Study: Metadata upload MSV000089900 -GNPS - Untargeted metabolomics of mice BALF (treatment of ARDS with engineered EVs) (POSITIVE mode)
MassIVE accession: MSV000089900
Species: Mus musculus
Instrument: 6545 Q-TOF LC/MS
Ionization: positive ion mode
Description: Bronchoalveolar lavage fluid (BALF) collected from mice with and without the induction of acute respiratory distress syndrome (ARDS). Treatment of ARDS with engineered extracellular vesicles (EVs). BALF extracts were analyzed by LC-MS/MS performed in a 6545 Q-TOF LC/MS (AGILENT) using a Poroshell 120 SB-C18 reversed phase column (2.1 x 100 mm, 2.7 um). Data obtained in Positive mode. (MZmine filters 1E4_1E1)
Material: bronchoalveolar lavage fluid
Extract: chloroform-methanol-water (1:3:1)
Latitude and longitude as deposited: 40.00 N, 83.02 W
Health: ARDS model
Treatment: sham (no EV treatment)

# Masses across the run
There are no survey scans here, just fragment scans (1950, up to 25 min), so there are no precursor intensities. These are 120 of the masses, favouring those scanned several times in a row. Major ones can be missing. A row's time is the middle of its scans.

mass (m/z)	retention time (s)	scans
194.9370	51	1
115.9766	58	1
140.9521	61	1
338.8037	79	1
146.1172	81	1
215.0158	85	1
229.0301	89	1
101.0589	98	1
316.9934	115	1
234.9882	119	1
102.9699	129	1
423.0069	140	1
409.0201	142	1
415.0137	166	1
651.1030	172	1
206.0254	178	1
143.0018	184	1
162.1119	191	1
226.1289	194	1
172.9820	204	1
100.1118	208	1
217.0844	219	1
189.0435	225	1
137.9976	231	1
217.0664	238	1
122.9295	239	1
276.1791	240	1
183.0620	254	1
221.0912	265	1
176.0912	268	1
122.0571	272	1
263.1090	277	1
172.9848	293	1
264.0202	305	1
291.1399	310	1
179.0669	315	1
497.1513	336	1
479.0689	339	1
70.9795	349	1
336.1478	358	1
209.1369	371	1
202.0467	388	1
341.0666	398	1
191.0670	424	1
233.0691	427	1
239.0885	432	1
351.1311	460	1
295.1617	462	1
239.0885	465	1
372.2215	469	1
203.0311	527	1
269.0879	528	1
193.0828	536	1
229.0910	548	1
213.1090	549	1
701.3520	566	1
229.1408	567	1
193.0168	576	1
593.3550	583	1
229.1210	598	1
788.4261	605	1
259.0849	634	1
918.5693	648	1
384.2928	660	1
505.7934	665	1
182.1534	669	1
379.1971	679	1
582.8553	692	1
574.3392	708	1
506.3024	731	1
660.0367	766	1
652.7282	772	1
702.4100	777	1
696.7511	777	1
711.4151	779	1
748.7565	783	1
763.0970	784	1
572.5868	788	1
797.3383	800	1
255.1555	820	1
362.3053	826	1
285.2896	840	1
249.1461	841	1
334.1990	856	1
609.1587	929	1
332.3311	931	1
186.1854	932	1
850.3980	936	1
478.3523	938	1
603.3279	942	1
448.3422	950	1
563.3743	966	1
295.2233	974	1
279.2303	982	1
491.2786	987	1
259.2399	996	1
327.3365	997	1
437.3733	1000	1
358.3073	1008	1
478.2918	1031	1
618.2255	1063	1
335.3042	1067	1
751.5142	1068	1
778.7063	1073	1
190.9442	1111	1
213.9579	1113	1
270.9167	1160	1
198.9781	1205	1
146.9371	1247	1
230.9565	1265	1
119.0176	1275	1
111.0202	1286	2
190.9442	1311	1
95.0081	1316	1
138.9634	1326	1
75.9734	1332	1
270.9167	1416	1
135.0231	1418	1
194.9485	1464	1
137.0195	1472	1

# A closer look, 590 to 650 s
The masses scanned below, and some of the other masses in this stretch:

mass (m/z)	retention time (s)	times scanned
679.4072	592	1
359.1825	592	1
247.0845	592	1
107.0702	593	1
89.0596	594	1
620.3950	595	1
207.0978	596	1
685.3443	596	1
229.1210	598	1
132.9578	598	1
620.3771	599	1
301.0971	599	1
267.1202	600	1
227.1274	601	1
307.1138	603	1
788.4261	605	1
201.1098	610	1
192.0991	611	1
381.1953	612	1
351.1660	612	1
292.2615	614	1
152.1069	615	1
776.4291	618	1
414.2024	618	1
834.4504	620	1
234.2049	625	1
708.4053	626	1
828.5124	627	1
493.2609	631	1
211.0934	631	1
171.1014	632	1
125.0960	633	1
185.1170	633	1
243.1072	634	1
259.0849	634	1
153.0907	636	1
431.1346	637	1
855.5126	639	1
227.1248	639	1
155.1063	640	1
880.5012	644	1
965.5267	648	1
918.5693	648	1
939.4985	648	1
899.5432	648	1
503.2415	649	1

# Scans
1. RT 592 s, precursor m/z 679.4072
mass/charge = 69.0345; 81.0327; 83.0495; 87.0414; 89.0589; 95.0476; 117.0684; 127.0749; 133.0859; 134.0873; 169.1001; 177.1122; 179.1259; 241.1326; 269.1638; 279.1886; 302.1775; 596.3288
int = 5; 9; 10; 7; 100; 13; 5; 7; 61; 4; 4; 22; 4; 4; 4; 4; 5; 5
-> Tentatively HO-PEG15-OH, OCCOCCOCCOCCOCCOCCOCCOCCOCCOCCOCCOCCOCCOCCOCCO (C30H62O16, [M+H]+). (p = 0.52).
Peak formulas, by exact mass:
81.0327 = C5H5O+
83.0495 = C5H7O+
89.0589 = C4H9O2+
117.0684 = C9H9+
127.0749 = C7H11O2+
133.0859 = C6H13O3+
169.1001 = C13H13+
177.1122 = C8H17O4+
179.1259 = C8H19O4+
Structure candidates for C30H62O16 [M+H]+, most likely first:
HO-PEG15-OH, OCCOCCOCCOCCOCCOCCOCCOCCOCCOCCOCCOCCOCCOCCOCCO (52%)
something else (48%)

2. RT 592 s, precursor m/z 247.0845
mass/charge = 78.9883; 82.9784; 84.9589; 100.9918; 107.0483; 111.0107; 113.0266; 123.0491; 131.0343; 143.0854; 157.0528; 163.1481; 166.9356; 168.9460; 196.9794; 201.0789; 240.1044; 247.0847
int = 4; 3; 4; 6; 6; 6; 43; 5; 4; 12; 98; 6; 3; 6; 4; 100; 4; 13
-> Reads as calcium adduct ion (CaC9H19O5+). (p = 0.79)

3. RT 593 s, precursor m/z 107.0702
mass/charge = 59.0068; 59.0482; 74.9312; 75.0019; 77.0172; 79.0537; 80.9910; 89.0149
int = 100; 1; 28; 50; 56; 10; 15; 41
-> Composition C4H11O3+; not identified further. Some main peaks are unassigned, so the spectrum may be mixed.

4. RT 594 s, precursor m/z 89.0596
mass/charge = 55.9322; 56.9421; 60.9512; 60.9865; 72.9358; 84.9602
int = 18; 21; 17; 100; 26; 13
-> Ion C4H9O2+, likely [M+H]+ of C4H8O2; structure open. Some main peaks are unassigned, so the spectrum may be mixed.

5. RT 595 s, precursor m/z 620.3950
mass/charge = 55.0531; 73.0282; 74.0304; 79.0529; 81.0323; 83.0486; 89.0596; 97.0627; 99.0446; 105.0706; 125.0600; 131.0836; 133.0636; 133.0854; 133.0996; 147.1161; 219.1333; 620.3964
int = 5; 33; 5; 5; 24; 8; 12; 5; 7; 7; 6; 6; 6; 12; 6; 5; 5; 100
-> No confident formula. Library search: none.

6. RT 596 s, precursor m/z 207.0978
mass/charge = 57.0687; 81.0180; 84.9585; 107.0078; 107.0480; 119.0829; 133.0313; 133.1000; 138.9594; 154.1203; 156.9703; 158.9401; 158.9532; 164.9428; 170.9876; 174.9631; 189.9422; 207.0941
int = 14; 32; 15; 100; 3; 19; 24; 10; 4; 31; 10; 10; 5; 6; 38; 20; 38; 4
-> No confident formula. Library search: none.

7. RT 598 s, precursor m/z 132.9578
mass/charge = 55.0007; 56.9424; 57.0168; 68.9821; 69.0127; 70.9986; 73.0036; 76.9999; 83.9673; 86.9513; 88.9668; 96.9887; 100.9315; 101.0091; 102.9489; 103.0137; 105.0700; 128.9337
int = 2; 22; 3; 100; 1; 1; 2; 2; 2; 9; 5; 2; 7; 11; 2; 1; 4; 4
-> Reads as inorganic or metal-containing ion. (p = 0.80)

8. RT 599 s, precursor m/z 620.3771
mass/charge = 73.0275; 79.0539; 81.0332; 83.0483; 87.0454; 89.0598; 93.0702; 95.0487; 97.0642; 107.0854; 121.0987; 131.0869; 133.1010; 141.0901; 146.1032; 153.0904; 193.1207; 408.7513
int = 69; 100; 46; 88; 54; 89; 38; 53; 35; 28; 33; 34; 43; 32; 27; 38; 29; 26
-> Ranked ion formulas (unconfirmed): C34H54NO9+, score 0.30. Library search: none.

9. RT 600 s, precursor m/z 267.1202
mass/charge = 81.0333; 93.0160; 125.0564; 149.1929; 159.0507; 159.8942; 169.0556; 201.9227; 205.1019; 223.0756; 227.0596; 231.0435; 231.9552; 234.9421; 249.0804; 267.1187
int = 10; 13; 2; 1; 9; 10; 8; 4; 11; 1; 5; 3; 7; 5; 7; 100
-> Tentative composition C12H20NaO5+. This ion alone may not settle the call.

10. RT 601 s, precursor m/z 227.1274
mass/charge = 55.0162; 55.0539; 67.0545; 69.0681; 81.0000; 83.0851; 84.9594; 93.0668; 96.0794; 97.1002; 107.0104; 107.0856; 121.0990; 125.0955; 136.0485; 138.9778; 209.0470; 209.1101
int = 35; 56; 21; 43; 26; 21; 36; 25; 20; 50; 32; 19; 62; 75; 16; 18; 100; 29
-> Tentative composition C12H19O4+. Some main peaks are unassigned, so the spectrum may be mixed.

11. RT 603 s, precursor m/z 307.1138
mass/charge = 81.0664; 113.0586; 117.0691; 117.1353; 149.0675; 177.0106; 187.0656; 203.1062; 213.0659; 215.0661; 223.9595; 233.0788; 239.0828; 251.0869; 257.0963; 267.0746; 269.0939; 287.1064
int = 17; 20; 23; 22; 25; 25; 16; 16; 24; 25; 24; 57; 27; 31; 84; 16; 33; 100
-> Neutral losses: HF to 287.1064. No confident formula. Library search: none.

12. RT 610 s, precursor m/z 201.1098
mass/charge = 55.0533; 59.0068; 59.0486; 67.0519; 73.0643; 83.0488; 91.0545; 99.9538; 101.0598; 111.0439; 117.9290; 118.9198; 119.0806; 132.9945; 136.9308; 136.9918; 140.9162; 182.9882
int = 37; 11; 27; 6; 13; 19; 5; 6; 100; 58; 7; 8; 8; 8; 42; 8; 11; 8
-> The ion at 101.0598 would be the monomer if this is a proton-bound dimer. Neutral losses: C6H10O4 to 55.0533. No confident formula. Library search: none.

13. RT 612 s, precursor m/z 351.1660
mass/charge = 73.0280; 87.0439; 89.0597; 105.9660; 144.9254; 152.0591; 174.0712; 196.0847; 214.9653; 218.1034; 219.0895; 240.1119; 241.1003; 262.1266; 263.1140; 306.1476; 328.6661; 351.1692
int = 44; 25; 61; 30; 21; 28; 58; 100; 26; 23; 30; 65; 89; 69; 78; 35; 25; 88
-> No confident formula. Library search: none.

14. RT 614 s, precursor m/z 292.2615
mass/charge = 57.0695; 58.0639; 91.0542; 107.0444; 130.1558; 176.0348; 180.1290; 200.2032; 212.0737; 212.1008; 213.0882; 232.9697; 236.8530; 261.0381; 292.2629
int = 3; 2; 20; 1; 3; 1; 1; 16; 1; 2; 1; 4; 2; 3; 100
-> Composition C19H34NO+; not identified further. A better scan would help confirm this.

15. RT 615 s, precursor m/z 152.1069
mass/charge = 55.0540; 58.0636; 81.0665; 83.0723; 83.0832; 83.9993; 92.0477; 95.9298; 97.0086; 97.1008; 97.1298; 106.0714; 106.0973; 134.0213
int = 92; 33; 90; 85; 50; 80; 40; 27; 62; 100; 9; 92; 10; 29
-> Ion C9H14NO+, likely [M+H]+ of C9H13NO; structure open.

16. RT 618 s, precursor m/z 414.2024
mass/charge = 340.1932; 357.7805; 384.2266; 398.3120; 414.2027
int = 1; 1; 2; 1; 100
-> Tentative composition C22H28N3O5+.

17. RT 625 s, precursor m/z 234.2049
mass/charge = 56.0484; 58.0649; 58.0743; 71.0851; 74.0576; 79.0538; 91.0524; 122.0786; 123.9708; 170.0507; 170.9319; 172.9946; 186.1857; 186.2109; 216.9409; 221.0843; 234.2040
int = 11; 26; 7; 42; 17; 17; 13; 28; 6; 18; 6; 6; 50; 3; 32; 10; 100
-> Ion C12H28NO3+, likely [M+H]+ of C12H27NO3; structure open. (p = 0.77). Class: Organonitrogen compounds. A better scan would help confirm this.
Peak formulas, by exact mass:
56.0484 = C3H6N+
58.0649 = C3H8N+
71.0851 = C5H11+
79.0538 = C6H7+
186.1857 = C11H24NO+ loss of CH4O2
234.2040 = precursor
Structure candidates for C12H27NO3 [M+H]+, most likely first:
N,N-bis(2-hydroxyethyl)octan-1-amine oxide, CCCCCCCC[N+]([O-])(CCO)CCO (47%)
CCCCC(CC)C[N+]([O-])(CCO)CCO (in silico) (3%)
something else (50%)

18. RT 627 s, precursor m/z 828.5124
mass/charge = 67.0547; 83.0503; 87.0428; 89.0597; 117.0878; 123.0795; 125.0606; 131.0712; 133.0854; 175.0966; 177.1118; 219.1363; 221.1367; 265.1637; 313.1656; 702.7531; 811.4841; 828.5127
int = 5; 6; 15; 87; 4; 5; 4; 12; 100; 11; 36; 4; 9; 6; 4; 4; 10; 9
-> Tentatively OCCOCCOCCOCCOCCOCCOCCOCCOCCOCCOCCOCCOCCOCCOCCOCCOCCOCCO (C36H74O19, [M+NH4]+). (p = 0.66). Class: Organooxygen compounds.
Peak formulas, by exact mass:
67.0547 = C5H7+
87.0428 = C4H7O2+
89.0597 = C4H9O2+
123.0795 = C8H11O+
133.0854 = C6H13O3+
175.0966 = C8H15O4+
177.1118 = C8H17O4+
221.1367 = C10H21O5+
265.1637 = C12H25O6+
811.4841 = C36H75O19+ loss of NH3
828.5127 = precursor
Structure candidates for C36H74O19 [M+NH4]+, most likely first:
OCCOCCOCCOCCOCCOCCOCCOCCOCCOCCOCCOCCOCCOCCOCCOCCOCCOCCO (66%)
something else (34%)

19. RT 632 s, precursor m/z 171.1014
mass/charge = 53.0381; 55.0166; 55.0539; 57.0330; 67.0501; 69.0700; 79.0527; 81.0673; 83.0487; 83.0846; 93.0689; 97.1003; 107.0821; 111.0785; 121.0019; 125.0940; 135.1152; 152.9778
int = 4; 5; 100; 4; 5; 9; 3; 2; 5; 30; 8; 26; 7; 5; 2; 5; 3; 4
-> Composition C9H15O3+; not identified further. (p = 1.00). Class: Lactones.
Peak formulas, by exact mass:
55.0166 = C3H3O+
55.0539 = C4H7+
57.0330 = C3H5O+
69.0700 = C5H9+
83.0487 = C5H7O+ loss of C4H8O2
83.0846 = C6H11+ loss of C3H4O3
93.0689 = C7H9+ loss of C2H6O3
97.1003 = C7H13+ loss of C2H2O3

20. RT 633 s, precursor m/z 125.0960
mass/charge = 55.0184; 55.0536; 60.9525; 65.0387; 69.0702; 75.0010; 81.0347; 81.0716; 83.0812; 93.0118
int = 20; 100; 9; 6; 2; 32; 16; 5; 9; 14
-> Ion C8H13O+, likely [M+H]+ of C8H12O; structure open. (p = 0.95).
Peak formulas, by exact mass:
55.0184 = C3H3O+ loss of C5H10
55.0536 = C4H7+ loss of C4H6O
65.0387 = C5H5+ loss of C3H8O
Structure candidates for C8H12O [M+H]+, most likely first:
2,4-Octadienal, CCCC=CC=CC=O (15%)
something else (85%)

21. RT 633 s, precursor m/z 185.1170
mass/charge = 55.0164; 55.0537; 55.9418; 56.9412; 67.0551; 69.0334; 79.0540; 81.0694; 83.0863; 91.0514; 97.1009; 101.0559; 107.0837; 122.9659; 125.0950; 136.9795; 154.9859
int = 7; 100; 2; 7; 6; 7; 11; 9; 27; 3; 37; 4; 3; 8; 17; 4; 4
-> Composition C10H17O3+; not identified further. (p = 1.00).
Peak formulas, by exact mass:
55.0537 = C4H7+
69.0334 = C4H5O+
79.0540 = C6H7+
81.0694 = C6H9+
83.0863 = C6H11+
97.1009 = C7H13+ loss of C3H4O3
125.0950 = C8H13O+ loss of C2H4O2
Structure candidates for C10H18O4 [M+H-H2O]+, most likely first:
COC(=O)CCCCCCCC(=O)O (21%)
Sebacic acid, O=C(O)CCCCCCCCC(=O)O (4%)
something else (75%)

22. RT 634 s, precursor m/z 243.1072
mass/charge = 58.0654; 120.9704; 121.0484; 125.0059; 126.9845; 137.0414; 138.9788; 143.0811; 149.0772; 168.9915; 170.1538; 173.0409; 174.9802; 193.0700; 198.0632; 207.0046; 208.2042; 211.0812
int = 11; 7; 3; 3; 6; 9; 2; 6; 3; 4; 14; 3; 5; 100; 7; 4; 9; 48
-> Tentative composition C9H15N4O4+. A better scan would help confirm this. (p = 0.71).
Peak formulas, by exact mass:
58.0654 = C3H8N+
143.0811 = C6H11N2O2+
193.0700 = C8H9N4O2+
211.0812 = C8H11N4O3+ loss of CH4O

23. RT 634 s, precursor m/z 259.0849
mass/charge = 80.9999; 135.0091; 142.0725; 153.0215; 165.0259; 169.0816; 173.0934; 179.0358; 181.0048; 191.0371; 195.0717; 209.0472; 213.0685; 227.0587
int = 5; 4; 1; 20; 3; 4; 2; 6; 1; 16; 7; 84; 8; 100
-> Reads as metal adduct ion. (p = 0.77)

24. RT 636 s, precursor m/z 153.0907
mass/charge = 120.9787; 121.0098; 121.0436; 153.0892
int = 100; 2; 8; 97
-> Tentative composition C9H13O2+.

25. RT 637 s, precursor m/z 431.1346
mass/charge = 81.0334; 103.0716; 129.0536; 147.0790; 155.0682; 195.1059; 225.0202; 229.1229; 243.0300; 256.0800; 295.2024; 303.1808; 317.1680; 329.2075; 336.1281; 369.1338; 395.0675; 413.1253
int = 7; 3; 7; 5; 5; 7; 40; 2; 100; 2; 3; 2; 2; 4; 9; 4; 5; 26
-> Reads as iron adduct ion (FeC18H31O8+). (p = 0.52)

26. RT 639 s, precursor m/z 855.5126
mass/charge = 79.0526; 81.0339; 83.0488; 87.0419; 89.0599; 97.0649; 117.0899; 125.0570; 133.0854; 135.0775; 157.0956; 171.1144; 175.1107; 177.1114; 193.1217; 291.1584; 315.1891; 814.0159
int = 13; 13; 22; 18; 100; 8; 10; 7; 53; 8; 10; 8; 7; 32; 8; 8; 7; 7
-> Tentative composition C38H79O20+. (p = 0.64).
Peak formulas, by exact mass:
81.0339 = C5H5O+
83.0488 = C5H7O+
89.0599 = C4H9O2+
97.0649 = C6H9O+
117.0899 = C6H13O2+
133.0854 = C6H13O3+
175.1107 = C12H15O+
177.1114 = C8H17O4+
193.1217 = C12H17O2+
291.1584 = C17H23O4+
Structure candidates for C38H78O20 [M+H]+, most likely first:
OCCOCCOCCOCCOCCOCCOCCOCCOCCOCCOCCOCCOCCOCCOCCOCCOCCOCCOCCO (39%)
something else (61%)

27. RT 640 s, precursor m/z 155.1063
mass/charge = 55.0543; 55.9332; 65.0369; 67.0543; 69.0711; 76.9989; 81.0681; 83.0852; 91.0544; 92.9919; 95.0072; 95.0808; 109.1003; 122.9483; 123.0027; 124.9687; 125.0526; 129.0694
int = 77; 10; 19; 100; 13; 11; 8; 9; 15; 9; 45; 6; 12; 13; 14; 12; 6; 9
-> Ion C9H15O2+, likely [M+H]+ of C9H14O2; structure open. A better scan would help confirm this. (p = 0.75).
Peak formulas, by exact mass:
55.0543 = C4H7+
67.0543 = C5H7+ loss of C4H8O2
83.0852 = C6H11+ loss of C3H4O2
91.0544 = C7H7+
109.1003 = C8H13+ loss of CH2O2

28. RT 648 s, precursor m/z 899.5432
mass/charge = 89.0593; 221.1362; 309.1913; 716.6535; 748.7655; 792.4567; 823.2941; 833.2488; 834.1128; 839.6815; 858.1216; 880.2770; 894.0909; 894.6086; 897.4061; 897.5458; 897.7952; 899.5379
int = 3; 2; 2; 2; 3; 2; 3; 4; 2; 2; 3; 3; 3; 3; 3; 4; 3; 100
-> Tentative composition C40H83O21+. This ion alone may not settle the call.

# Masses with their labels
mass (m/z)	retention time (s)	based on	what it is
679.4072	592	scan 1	tentatively HO-PEG15-OH, C30H62O16 [M+H]+, usually a lab contaminant
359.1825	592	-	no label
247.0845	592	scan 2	probably a calcium adduct ion
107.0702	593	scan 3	probably C4H11O3+ (the spectrum may be mixed)
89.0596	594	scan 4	probably C4H8O2 [M+H]+ (the spectrum may be mixed)
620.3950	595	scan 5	no label
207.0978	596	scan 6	no label
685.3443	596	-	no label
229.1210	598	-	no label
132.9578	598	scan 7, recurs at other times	probably an inorganic or metal-containing ion (perhaps background, or a peak's tail)
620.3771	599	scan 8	no label
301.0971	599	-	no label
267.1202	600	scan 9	tentatively C12H20NaO5+
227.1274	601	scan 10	tentatively C12H19O4+ (the spectrum may be mixed)
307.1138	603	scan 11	no label
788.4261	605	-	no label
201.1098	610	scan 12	no label
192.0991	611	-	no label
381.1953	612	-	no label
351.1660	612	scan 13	no label
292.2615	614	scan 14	probably C19H34NO+
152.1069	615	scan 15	probably C9H13NO [M+H]+
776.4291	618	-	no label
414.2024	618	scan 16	tentatively C22H28N3O5+
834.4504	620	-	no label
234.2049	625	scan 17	probably C12H27NO3 [M+H]+
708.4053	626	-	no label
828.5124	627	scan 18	tentatively OCCOCCOCCOCCOCCOCCOCCOCCOCCOCCOCCOCCOCCOCCOCCOCCOCCOCCO, C36H74O19 [M+NH4]+, usually a lab contaminant
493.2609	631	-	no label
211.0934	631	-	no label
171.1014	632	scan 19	C9H15O3+
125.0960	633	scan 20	probably C8H12O [M+H]+
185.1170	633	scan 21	C10H17O3+
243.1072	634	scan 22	tentatively C9H15N4O4+
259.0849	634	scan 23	probably a metal adduct ion
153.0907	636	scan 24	tentatively C9H13O2+
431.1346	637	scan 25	probably an iron adduct ion
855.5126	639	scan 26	tentatively C38H79O20+
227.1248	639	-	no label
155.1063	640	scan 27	probably C9H14O2 [M+H]+
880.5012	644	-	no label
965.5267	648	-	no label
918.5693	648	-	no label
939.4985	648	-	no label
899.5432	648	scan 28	tentatively C40H83O21+
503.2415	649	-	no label